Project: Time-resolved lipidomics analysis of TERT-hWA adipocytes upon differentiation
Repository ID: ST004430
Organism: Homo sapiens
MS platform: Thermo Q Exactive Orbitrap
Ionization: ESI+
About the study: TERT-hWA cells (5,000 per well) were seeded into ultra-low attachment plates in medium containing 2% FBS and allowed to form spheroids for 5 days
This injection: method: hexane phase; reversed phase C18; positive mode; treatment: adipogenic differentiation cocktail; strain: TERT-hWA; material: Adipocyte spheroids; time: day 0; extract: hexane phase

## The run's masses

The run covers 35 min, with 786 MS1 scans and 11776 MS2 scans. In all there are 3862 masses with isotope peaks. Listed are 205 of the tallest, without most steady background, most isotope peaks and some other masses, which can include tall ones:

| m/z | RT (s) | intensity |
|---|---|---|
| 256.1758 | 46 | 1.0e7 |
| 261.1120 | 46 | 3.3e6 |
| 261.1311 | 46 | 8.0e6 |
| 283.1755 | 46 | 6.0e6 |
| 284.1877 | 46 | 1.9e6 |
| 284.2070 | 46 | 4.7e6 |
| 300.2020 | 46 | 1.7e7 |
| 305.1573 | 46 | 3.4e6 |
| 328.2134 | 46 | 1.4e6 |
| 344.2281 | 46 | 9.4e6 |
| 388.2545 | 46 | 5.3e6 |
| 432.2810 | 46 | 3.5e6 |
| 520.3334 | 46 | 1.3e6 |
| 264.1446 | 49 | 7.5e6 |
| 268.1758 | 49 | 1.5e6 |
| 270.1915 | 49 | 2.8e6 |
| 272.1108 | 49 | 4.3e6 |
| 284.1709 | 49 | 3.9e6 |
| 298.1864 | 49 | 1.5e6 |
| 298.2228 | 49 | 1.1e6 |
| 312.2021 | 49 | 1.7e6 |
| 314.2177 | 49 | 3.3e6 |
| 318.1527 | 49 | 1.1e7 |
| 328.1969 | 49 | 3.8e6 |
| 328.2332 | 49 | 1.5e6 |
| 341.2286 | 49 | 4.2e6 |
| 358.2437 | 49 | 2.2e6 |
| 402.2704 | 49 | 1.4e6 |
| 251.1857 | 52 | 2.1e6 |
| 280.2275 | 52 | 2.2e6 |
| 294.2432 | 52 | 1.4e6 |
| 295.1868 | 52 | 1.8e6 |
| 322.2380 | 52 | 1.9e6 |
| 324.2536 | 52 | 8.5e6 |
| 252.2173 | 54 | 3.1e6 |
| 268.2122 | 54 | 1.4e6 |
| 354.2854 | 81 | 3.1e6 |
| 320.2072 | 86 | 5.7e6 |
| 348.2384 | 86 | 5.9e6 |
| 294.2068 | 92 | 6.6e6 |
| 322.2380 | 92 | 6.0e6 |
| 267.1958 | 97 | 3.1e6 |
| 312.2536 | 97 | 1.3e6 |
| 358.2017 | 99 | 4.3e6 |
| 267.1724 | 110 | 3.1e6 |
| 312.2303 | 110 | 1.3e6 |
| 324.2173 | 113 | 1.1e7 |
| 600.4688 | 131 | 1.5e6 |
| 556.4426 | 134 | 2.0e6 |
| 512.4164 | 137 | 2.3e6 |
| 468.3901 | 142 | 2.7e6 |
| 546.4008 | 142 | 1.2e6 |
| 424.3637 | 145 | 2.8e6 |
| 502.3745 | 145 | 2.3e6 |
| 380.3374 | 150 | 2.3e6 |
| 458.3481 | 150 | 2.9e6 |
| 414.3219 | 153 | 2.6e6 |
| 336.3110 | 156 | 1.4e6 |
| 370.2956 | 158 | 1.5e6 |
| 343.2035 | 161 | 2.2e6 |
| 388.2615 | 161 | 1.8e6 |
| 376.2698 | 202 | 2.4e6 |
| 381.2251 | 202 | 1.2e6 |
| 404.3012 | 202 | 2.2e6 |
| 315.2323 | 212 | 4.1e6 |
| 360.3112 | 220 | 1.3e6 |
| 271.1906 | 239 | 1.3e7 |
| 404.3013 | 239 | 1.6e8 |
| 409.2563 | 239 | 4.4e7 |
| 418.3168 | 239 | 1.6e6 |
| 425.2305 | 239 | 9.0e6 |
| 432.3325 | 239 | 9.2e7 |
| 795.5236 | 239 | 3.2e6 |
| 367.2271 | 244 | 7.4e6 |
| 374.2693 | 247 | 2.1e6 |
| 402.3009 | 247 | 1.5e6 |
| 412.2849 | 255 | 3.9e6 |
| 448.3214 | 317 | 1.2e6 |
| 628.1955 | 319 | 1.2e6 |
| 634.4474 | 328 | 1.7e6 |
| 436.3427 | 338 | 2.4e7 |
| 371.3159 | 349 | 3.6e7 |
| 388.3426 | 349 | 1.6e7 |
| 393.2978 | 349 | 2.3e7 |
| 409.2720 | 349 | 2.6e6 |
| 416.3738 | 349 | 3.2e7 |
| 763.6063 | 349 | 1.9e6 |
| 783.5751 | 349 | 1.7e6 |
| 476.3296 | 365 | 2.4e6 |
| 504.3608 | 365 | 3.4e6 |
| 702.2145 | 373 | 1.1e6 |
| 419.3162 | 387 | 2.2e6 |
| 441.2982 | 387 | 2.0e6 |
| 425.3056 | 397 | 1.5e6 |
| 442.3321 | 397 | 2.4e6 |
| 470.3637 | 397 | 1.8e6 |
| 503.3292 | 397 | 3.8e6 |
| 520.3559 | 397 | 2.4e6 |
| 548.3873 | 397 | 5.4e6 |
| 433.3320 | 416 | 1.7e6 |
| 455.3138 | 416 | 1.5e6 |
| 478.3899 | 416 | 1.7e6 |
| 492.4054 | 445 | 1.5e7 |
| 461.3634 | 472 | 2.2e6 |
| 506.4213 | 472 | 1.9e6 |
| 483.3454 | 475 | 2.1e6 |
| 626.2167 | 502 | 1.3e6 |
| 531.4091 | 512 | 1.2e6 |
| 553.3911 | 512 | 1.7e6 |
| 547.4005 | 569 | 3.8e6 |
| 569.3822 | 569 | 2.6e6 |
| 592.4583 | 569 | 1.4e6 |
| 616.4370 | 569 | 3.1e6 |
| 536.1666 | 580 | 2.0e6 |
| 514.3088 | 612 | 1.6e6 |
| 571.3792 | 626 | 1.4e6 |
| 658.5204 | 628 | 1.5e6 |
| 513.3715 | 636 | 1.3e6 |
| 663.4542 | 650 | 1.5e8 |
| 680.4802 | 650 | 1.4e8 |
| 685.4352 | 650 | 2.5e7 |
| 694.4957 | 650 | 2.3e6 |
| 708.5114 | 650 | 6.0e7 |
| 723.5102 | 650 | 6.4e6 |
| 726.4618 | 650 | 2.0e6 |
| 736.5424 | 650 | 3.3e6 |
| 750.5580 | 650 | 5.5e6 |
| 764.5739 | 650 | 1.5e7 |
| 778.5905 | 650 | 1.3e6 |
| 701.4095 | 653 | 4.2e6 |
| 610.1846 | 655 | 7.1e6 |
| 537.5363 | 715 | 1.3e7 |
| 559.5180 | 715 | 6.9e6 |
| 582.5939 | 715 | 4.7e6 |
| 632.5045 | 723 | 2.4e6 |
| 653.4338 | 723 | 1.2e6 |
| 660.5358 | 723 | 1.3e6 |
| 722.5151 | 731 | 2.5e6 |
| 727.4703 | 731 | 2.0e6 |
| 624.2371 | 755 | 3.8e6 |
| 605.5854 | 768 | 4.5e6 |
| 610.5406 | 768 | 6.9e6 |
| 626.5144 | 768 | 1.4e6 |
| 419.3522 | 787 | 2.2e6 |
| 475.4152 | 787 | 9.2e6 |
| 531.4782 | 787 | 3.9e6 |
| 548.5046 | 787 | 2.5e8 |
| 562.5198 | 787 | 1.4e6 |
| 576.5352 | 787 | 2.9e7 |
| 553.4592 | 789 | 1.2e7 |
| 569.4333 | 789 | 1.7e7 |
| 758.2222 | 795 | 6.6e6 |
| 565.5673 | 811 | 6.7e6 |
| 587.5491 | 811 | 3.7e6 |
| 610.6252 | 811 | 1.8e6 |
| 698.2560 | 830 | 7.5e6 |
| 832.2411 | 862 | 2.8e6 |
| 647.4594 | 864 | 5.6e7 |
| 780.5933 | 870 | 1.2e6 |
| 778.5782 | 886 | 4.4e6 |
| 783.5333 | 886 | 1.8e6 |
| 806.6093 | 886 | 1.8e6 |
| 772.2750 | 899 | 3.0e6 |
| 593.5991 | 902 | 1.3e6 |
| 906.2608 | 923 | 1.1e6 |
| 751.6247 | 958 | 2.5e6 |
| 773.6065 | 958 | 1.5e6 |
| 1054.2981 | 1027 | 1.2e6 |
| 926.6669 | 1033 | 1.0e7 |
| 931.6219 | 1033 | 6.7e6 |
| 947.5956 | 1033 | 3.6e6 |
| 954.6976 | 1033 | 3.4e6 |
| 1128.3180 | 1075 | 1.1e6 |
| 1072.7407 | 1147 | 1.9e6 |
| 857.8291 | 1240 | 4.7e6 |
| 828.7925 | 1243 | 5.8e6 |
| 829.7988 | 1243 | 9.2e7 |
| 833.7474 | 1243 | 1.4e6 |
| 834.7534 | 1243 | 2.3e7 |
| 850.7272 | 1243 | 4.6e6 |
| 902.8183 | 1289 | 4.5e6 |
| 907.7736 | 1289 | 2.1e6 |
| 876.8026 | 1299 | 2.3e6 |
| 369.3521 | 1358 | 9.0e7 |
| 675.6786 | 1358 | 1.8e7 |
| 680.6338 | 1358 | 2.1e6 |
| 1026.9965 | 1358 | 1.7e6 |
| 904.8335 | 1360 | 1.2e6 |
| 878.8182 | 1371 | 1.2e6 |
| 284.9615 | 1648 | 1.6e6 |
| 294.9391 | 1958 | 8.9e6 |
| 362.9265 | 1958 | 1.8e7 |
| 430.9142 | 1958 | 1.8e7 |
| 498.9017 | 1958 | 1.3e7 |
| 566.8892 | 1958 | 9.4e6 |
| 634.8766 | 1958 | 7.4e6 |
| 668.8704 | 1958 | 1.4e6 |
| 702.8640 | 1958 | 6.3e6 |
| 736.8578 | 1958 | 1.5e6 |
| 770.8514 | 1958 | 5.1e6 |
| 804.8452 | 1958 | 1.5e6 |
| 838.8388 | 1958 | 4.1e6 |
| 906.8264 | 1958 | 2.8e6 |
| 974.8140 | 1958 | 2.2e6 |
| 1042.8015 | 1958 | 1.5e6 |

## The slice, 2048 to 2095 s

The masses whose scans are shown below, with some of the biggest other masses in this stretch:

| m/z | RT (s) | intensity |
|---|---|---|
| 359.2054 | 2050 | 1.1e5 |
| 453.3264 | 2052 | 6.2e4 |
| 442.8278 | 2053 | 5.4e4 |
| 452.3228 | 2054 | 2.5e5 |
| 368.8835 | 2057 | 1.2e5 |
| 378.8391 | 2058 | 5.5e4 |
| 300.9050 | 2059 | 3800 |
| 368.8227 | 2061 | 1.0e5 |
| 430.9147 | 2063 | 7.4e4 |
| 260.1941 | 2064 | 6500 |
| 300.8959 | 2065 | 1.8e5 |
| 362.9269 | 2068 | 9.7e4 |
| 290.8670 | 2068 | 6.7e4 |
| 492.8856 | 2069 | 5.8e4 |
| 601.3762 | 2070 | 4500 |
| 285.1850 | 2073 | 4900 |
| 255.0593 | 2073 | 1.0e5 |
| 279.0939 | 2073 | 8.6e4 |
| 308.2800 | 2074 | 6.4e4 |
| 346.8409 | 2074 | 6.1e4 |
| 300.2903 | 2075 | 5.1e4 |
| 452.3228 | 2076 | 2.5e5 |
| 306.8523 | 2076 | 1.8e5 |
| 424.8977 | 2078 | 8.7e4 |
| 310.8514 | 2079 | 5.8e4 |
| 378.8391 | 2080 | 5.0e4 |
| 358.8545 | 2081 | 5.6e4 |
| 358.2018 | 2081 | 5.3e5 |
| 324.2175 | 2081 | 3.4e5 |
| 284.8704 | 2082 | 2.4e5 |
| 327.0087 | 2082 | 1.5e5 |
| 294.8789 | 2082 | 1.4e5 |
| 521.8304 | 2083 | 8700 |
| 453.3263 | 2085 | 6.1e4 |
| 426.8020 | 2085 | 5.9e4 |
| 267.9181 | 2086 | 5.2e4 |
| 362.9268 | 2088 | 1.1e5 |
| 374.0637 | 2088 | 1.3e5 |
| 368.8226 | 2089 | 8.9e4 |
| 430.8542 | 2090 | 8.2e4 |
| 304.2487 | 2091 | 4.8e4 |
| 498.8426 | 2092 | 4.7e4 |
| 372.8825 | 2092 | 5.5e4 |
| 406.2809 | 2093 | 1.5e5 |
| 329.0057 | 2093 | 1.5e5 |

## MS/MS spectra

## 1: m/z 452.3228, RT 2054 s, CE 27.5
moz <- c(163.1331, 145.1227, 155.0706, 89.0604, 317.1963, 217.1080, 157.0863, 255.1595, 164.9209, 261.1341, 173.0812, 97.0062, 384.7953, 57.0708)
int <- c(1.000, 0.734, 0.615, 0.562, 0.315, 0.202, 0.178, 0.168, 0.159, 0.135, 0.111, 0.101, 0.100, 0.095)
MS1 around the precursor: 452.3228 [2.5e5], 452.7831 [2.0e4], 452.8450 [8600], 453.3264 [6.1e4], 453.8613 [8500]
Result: Assigned ions: 163.1331 C8H19O3+, 155.0706 C8H11O3+, 145.1227 C8H17O2+. [M+NH4]+ of C22H42O8; best candidate, uncertain: Bis[2-(2-butoxyethoxy)ethyl] hexandioate, CCCCOCCOCCOC(=O)CCCCC(=O)OCCOCCOCCCC. Estimated probability 0.69.
Possible structures for C22H42O8 [M+NH4]+ (probability):
- Bis[2-(2-butoxyethoxy)ethyl] hexandioate, CCCCOCCOCCOC(=O)CCCCC(=O)OCCOCCOCCCC 0.69
- none of these 0.31

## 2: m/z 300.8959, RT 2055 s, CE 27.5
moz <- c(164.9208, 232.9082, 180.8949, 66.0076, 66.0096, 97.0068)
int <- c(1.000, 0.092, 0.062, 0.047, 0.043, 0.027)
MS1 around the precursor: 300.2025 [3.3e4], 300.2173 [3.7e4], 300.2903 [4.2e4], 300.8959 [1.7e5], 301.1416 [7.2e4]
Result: Likely inorganic or metal-containing ion. Estimated probability 0.80.

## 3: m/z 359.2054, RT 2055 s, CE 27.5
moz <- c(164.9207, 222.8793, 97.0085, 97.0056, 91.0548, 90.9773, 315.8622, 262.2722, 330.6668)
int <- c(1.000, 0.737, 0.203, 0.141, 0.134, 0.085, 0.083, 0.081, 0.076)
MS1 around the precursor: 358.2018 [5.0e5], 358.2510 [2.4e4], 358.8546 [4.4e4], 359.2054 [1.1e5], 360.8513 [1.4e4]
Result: The ion is C21H28NO4+. What was isolated is the M+1 isotope of that ion.

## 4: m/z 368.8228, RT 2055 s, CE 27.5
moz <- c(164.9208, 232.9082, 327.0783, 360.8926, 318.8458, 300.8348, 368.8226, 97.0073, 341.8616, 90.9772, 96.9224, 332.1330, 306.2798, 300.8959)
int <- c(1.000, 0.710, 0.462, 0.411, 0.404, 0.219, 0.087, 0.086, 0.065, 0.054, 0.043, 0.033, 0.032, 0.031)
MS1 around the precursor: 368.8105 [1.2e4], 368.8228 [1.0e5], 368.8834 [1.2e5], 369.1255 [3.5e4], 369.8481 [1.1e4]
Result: Likely inorganic or metal-containing ion. Estimated probability 0.80. The spectrum may be mixed.

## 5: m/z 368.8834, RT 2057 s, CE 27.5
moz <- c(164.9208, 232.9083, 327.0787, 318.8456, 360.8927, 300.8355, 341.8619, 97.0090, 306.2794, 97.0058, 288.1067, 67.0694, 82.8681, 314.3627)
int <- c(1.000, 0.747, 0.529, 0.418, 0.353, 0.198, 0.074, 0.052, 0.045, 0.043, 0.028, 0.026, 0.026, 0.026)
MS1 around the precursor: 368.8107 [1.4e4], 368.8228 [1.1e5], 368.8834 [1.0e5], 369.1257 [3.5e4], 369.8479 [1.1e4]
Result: Likely inorganic or metal-containing ion. Estimated probability 0.80. The spectrum may be mixed.

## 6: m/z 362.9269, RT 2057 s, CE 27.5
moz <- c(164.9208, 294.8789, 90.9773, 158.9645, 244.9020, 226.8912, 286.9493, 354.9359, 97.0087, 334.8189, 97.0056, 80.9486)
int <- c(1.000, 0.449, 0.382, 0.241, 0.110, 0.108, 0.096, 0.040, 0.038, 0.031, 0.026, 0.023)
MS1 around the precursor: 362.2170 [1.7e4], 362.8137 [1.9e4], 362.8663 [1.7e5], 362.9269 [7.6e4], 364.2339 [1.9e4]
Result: Likely salt cluster ion. Estimated probability 0.80. The spectrum may be mixed.

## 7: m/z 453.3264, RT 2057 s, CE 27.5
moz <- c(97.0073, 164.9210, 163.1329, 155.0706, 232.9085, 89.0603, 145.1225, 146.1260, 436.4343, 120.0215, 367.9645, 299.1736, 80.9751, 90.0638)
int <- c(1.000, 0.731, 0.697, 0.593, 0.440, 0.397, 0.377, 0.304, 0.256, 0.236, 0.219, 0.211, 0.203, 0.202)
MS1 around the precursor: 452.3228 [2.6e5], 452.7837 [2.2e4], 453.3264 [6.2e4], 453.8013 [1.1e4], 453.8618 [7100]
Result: The ion is C22H46NO8+. What was isolated is the M+1 isotope of that ion.

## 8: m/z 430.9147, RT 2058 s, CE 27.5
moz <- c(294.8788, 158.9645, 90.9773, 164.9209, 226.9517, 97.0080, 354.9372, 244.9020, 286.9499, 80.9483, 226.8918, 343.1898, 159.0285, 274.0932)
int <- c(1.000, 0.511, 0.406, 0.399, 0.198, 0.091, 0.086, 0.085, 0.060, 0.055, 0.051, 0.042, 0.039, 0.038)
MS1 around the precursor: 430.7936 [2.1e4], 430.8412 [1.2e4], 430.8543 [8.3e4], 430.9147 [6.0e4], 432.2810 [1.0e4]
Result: Likely salt cluster ion. Estimated probability 0.80. The spectrum may be mixed.

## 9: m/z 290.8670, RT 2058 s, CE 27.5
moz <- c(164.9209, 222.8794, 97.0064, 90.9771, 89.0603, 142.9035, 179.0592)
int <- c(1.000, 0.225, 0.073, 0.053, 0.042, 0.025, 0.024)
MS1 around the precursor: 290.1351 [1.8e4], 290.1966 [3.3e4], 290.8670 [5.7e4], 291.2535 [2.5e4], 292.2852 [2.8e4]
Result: Likely inorganic or metal-containing ion. Estimated probability 0.80.

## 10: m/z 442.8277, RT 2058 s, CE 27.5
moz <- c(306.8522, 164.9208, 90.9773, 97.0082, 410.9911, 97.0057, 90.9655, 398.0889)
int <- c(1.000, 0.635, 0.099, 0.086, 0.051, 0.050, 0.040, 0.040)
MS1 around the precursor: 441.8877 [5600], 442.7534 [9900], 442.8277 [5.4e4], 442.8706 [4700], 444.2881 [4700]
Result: Likely inorganic or metal-containing ion. Estimated probability 0.80.

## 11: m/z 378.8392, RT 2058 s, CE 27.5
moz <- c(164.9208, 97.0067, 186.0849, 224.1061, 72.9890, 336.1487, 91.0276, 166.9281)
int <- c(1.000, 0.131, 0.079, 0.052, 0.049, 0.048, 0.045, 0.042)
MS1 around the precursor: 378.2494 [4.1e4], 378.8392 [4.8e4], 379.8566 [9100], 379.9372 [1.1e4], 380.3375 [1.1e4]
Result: Likely inorganic or metal-containing ion. A better scan would help confirm this. Estimated probability 0.78.

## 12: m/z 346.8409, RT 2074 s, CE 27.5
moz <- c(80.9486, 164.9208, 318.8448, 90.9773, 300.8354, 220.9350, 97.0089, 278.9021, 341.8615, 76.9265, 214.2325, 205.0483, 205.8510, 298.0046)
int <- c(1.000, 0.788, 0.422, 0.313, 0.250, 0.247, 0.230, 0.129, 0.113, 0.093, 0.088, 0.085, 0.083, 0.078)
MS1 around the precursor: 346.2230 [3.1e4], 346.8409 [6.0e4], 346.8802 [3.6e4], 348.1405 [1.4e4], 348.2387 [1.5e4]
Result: Likely inorganic or metal-containing ion. Estimated probability 0.80. The spectrum may be mixed.

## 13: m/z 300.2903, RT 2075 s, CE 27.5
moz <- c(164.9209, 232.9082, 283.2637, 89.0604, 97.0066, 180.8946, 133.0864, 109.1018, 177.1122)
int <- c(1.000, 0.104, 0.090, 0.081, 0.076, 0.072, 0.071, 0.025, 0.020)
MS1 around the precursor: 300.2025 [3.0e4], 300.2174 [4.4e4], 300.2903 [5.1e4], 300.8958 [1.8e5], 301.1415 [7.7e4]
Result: Tentative composition C18H38NO2+. Some main peaks are unassigned, so the spectrum may be mixed. The spectrum may be mixed.

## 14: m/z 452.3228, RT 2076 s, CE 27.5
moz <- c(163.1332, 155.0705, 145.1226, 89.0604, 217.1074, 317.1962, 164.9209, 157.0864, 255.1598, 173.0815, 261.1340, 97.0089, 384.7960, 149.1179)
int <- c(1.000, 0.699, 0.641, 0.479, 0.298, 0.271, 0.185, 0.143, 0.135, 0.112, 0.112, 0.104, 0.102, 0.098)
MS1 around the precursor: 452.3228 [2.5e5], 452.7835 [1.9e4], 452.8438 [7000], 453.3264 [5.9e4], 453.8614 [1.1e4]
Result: [M+NH4]+ of C22H42O8; best candidate, uncertain: Bis[2-(2-butoxyethoxy)ethyl] hexandioate, CCCCOCCOCCOC(=O)CCCCC(=O)OCCOCCOCCCC. Estimated probability 0.68.
Possible structures for C22H42O8 [M+NH4]+ (probability):
- Bis[2-(2-butoxyethoxy)ethyl] hexandioate, CCCCOCCOCCOC(=O)CCCCC(=O)OCCOCCOCCCC 0.68
- none of these 0.32

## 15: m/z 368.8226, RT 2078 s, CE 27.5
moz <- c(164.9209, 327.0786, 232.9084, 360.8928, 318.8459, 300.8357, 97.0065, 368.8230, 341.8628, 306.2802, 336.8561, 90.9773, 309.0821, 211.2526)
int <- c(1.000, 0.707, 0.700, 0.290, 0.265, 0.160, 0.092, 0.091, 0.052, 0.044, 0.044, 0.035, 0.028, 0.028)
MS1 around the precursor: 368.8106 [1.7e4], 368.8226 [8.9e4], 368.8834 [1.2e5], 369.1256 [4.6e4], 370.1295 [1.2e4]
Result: Likely inorganic or metal-containing ion. Estimated probability 0.80. The spectrum may be mixed.

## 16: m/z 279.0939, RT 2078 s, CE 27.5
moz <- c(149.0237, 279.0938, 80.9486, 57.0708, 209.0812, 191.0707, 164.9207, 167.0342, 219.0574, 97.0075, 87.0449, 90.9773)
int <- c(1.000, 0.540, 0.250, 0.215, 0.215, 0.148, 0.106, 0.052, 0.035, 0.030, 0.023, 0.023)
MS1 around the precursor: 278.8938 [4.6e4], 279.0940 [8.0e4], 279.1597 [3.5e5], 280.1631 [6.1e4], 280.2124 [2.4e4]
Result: Tentative composition C18H16OP+. Some main peaks are unassigned, so the spectrum may be mixed. The spectrum may be mixed.

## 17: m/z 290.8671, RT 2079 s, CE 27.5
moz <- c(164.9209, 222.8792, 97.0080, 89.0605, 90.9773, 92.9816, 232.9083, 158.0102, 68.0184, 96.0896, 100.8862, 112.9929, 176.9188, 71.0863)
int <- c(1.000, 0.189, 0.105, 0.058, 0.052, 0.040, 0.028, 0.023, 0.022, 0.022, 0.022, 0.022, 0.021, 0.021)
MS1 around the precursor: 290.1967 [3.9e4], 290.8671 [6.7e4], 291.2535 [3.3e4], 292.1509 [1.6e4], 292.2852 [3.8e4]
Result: Likely inorganic or metal-containing ion. Estimated probability 0.80.

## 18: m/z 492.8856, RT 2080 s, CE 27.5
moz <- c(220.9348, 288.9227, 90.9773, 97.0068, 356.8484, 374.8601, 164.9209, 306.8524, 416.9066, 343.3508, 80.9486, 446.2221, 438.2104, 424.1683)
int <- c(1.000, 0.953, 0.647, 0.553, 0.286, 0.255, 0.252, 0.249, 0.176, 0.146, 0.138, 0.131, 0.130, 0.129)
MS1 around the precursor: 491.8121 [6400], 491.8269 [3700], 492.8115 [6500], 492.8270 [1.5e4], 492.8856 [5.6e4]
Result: Likely inorganic or metal-containing ion. Estimated probability 0.80.

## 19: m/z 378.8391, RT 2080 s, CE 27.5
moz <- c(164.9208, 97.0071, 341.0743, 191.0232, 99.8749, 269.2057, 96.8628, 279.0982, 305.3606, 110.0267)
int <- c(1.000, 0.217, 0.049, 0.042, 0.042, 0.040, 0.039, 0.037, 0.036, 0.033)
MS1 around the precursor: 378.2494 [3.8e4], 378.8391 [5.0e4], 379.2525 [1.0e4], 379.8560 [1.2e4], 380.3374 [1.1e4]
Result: Likely inorganic or metal-containing ion. A better scan would help confirm this. Estimated probability 0.78.

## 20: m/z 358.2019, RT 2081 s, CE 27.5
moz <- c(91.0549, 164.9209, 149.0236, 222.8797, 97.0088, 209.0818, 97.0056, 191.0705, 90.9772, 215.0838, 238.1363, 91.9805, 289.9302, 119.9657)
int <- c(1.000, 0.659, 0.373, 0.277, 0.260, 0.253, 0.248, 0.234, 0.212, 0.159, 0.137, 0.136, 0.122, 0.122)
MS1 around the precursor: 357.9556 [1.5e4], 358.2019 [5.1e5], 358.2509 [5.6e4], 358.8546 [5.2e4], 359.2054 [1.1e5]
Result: Tentative composition C21H28NO4+. Some main peaks are unassigned, so the spectrum may be mixed.

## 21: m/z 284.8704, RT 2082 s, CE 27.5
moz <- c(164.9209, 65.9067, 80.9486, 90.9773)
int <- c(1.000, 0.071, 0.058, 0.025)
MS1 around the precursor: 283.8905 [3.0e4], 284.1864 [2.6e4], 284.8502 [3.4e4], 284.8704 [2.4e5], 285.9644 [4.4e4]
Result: Likely inorganic or metal-containing ion. Estimated probability 0.80.

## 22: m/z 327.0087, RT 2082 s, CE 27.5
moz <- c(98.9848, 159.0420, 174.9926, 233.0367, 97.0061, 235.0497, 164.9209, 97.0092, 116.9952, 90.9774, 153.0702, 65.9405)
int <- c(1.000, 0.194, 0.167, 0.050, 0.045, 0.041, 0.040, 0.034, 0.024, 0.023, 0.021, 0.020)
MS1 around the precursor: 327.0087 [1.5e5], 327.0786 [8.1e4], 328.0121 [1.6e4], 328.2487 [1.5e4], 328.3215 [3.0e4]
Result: Tentative composition C9H19Cl3O4P+.

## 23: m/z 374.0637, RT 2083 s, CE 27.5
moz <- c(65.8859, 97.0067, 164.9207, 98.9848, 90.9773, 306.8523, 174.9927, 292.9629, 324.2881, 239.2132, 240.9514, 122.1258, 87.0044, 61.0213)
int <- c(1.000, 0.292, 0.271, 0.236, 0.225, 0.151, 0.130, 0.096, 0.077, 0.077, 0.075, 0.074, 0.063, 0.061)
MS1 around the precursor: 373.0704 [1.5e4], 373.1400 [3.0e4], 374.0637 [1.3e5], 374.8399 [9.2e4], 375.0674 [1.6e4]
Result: Likely inorganic or metal-containing ion. Estimated probability 0.80.

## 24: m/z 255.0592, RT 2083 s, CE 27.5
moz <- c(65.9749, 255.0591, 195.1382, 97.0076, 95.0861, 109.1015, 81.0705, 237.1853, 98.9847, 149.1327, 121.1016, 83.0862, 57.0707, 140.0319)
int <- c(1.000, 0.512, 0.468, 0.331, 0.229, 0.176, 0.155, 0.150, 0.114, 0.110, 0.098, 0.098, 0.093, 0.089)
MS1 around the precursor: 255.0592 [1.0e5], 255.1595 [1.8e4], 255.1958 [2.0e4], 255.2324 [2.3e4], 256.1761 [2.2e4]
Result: Unknown.

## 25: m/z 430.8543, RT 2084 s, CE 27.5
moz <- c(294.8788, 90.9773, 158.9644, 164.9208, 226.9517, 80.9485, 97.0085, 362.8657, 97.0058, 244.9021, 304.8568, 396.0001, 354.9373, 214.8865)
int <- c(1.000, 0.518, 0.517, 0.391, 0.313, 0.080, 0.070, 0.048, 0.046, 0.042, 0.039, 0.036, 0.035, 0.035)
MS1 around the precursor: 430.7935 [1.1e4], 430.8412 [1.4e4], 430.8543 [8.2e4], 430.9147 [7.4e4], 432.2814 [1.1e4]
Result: Likely inorganic or metal-containing ion. Estimated probability 0.80. The spectrum may be mixed.

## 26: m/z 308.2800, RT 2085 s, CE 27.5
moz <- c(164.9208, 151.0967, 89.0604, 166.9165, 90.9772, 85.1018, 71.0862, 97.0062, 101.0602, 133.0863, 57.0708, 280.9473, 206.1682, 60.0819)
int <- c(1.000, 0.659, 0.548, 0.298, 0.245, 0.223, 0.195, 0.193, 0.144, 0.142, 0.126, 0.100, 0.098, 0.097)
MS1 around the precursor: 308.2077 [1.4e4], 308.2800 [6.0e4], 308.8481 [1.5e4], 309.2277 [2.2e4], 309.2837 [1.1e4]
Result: Likely formula C16H34O4 ([M+NH4]+, ion C16H38NO4+). Estimated probability 0.85. Likely class: Organooxygen compounds.
Possible structures for C16H34O4 [M+NH4]+ (probability):
- 2-[2-(2-decoxyethoxy)ethoxy]ethanol, CCCCCCCCCCOCCOCCOCCO 0.22
- 2-[2-(2-decan-2-yloxyethoxy)ethoxy]ethanol, CCCCCCCCC(C)OCCOCCOCCO 0.16
- 2-[2-[2-(3-methylnonoxy)ethoxy]ethoxy]ethanol, CCCCCCC(C)CCOCCOCCOCCO 0.03
- 2-[2-(2-decan-3-yloxyethoxy)ethoxy]ethanol, CCCCCCCC(CC)OCCOCCOCCO 0.03
- none of these 0.56

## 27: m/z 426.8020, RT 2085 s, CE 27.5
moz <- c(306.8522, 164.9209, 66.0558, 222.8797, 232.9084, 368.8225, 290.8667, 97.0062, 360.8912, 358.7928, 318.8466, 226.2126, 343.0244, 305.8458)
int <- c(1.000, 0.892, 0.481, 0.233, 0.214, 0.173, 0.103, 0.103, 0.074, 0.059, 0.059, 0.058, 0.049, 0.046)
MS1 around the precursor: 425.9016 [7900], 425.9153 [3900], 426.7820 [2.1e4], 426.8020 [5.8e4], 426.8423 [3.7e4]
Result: Likely inorganic or metal-containing ion. Estimated probability 0.80. The spectrum may be mixed.

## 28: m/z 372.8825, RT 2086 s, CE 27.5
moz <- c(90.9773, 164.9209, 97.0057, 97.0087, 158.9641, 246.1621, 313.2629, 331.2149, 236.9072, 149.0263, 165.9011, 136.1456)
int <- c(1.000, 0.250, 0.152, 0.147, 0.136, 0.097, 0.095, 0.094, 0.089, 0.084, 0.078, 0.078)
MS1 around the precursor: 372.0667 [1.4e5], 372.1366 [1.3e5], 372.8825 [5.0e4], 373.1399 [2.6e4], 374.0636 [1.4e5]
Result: Likely inorganic or metal-containing ion. Estimated probability 0.80. The spectrum may be mixed.

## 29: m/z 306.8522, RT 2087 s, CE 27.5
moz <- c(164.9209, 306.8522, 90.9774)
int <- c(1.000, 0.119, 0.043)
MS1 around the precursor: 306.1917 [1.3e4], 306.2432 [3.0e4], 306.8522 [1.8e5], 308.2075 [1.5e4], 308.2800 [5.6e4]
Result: Likely inorganic or metal-containing ion. Estimated probability 0.80.

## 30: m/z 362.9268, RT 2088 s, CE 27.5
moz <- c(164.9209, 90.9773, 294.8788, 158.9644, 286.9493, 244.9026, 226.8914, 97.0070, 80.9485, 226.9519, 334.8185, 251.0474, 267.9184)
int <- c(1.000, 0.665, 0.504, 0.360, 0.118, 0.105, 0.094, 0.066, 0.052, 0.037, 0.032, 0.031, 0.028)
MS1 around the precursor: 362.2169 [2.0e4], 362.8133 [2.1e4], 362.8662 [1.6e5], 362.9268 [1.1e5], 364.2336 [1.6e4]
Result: Likely salt cluster ion. Estimated probability 0.80. The spectrum may be mixed.

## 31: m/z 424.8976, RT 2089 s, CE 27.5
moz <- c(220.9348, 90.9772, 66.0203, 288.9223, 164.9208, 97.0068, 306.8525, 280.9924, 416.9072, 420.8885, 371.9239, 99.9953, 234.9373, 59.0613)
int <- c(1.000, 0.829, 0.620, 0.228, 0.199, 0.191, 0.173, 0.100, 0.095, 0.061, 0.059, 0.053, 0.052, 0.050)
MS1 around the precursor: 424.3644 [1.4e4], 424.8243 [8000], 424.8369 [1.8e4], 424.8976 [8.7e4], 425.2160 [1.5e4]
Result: Likely inorganic or metal-containing ion. Estimated probability 0.80.

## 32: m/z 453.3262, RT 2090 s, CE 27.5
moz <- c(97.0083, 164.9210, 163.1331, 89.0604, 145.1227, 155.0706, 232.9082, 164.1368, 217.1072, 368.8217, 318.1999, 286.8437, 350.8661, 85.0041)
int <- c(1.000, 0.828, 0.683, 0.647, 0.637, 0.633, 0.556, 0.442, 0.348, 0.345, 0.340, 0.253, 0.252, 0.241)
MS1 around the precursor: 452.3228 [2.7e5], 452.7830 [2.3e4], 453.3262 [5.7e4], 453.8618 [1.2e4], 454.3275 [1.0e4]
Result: The ion is C22H46NO8+. What was isolated is the M+1 isotope of that ion.

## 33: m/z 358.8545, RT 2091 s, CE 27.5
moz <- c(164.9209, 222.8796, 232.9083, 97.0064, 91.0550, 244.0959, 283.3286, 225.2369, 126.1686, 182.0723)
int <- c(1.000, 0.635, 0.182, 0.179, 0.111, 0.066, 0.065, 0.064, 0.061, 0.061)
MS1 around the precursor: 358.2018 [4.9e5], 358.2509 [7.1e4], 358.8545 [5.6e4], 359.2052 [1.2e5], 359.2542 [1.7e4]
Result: Likely inorganic or metal-containing ion. Estimated probability 0.80. The spectrum may be mixed.

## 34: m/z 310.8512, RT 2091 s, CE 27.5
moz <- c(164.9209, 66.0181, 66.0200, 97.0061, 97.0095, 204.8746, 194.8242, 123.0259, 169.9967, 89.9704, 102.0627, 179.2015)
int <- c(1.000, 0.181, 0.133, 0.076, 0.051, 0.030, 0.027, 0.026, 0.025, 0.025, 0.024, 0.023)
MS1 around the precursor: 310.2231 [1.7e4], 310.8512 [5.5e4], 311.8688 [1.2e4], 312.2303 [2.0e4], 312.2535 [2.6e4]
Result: Likely inorganic or metal-containing ion. A better scan would help confirm this. Estimated probability 0.78.

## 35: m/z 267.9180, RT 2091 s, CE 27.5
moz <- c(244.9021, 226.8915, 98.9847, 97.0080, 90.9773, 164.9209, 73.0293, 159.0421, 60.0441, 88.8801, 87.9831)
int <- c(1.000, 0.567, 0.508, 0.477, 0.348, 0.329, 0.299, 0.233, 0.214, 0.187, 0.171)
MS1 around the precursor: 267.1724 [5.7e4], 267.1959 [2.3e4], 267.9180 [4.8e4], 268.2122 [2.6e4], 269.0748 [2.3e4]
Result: Likely inorganic or metal-containing ion. Estimated probability 0.80. The spectrum may be mixed.

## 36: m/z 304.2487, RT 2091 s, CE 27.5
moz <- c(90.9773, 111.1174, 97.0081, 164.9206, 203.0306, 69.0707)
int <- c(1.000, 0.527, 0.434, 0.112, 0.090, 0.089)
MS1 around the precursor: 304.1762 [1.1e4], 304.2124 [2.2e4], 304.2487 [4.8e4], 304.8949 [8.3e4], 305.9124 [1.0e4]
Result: The ion is C16H34NO4+. A better scan would help confirm this. Some main peaks are unassigned, so the spectrum may be mixed. The spectrum may be mixed.

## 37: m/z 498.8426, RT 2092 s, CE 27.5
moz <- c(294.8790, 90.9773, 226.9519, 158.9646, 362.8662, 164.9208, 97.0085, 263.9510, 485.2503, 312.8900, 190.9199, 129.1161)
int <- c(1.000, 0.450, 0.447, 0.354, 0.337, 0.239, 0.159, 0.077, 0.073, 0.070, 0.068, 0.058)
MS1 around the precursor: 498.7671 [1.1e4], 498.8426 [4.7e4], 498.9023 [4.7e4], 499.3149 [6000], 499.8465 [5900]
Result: Likely inorganic or metal-containing ion. Estimated probability 0.80. The spectrum may be mixed.

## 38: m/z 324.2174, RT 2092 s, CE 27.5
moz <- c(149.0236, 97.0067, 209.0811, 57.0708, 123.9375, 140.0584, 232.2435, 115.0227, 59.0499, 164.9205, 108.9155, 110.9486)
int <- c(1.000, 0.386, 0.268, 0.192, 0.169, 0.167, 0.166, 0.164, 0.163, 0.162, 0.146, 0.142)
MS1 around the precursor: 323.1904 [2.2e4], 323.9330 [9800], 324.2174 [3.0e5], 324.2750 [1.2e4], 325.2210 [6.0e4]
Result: Tentative composition C18H30NO4+. A better scan would help confirm this. Estimated probability 0.89.

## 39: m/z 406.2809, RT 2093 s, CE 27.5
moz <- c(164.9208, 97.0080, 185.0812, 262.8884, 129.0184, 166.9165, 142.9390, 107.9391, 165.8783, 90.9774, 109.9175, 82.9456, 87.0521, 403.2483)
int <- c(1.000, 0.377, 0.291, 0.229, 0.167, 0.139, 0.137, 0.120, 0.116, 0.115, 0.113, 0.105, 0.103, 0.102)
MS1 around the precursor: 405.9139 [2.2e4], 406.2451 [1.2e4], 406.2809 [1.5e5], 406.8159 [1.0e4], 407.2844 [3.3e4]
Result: Tentative composition C20H40NO7+. The call may need more than this one scan. Some main peaks are unassigned, so the spectrum may be mixed.

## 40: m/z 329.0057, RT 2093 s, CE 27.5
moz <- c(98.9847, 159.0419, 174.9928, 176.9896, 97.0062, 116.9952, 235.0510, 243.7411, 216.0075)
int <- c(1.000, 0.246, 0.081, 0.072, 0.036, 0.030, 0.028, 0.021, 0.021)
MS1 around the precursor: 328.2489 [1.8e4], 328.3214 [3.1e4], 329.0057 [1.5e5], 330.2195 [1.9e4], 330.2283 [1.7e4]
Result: Tentative composition C9H19Cl3O4P+. What was isolated is the M+2 isotope of that ion.

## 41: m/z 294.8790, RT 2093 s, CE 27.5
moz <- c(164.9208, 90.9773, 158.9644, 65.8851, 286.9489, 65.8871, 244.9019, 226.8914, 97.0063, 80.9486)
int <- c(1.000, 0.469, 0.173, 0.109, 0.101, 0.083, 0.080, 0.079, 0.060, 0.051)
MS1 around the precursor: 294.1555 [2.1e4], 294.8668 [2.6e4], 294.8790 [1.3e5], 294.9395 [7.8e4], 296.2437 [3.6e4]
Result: Likely inorganic or metal-containing ion. Estimated probability 0.80. The spectrum may be mixed.

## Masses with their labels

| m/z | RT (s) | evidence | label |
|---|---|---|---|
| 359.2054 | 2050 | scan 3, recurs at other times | perhaps an isotope peak of C21H28NO4+ (perhaps background, or a peak's tail) |
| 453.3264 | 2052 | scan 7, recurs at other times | perhaps an isotope peak of C22H46NO8+ (perhaps background, or a peak's tail) |
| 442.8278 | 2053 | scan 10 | probably an inorganic or metal-containing ion |
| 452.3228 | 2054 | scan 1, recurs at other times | tentatively Bis[2-(2-butoxyethoxy)ethyl] hexandioate, C22H42O8 [M+NH4]+, usually a lab contaminant (perhaps background, or a peak's tail) |
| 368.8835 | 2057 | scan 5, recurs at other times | probably an inorganic or metal-containing ion (perhaps background, or a peak's tail) |
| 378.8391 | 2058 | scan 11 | probably an inorganic or metal-containing ion |
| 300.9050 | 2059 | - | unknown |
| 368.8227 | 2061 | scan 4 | probably an inorganic or metal-containing ion |
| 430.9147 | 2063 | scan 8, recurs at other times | probably a salt cluster ion (perhaps background, or a peak's tail) |
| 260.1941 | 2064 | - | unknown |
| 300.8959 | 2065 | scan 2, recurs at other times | probably an inorganic or metal-containing ion (perhaps background, or a peak's tail) |
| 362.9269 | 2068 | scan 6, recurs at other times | probably a salt cluster ion (perhaps background, or a peak's tail) |
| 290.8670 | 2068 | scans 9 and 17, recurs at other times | probably an inorganic or metal-containing ion (perhaps background, or a peak's tail) |
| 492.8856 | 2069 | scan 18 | probably an inorganic or metal-containing ion |
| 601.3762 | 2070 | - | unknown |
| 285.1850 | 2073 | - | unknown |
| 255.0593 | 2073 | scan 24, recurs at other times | unknown (perhaps background, or a peak's tail) |
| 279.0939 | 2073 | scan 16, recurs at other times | tentatively C18H16OP+ (the spectrum may be mixed) (perhaps background, or a peak's tail) |
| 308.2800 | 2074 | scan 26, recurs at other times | probably C16H34O4 [M+NH4]+ (perhaps background, or a peak's tail) |
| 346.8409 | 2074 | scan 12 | probably an inorganic or metal-containing ion |
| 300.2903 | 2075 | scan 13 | tentatively C18H38NO2+ (the spectrum may be mixed) |
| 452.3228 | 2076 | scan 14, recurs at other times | tentatively Bis[2-(2-butoxyethoxy)ethyl] hexandioate, C22H42O8 [M+NH4]+, usually a lab contaminant (perhaps background, or a peak's tail) |
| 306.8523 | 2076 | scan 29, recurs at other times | probably an inorganic or metal-containing ion (perhaps background, or a peak's tail) |
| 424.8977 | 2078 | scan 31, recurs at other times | probably an inorganic or metal-containing ion (perhaps background, or a peak's tail) |
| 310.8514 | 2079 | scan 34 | probably an inorganic or metal-containing ion |
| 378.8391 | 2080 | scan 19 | probably an inorganic or metal-containing ion |
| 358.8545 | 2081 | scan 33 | probably an inorganic or metal-containing ion |
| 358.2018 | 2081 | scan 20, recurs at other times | tentatively C21H28NO4+ (the spectrum may be mixed) (perhaps background, or a peak's tail) |
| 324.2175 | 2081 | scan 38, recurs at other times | tentatively C18H30NO4+ (perhaps background, or a peak's tail) |
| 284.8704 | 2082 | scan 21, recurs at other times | probably an inorganic or metal-containing ion (perhaps background, or a peak's tail) |
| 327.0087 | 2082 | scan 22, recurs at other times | tentatively C9H19Cl3O4P+ (perhaps background, or a peak's tail) |
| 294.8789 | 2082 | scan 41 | probably an inorganic or metal-containing ion |
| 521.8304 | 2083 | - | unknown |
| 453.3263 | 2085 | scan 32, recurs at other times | perhaps an isotope peak of C22H46NO8+ (perhaps background, or a peak's tail) |
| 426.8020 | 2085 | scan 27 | probably an inorganic or metal-containing ion |
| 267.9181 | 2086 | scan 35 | probably an inorganic or metal-containing ion |
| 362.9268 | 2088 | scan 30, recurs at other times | probably a salt cluster ion (perhaps background, or a peak's tail) |
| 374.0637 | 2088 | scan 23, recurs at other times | probably an inorganic or metal-containing ion (perhaps background, or a peak's tail) |
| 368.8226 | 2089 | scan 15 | probably an inorganic or metal-containing ion |
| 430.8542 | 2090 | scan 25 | probably an inorganic or metal-containing ion |
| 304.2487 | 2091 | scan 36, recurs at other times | probably C16H34NO4+ (the spectrum may be mixed) (perhaps background, or a peak's tail) |
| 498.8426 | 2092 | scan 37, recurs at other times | probably an inorganic or metal-containing ion (perhaps background, or a peak's tail) |
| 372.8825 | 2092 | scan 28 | probably an inorganic or metal-containing ion |
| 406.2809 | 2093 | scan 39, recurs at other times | tentatively C20H40NO7+ (the spectrum may be mixed) (perhaps background, or a peak's tail) |
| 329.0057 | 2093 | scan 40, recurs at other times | perhaps an isotope peak of C9H19Cl3O4P+ (perhaps background, or a peak's tail) |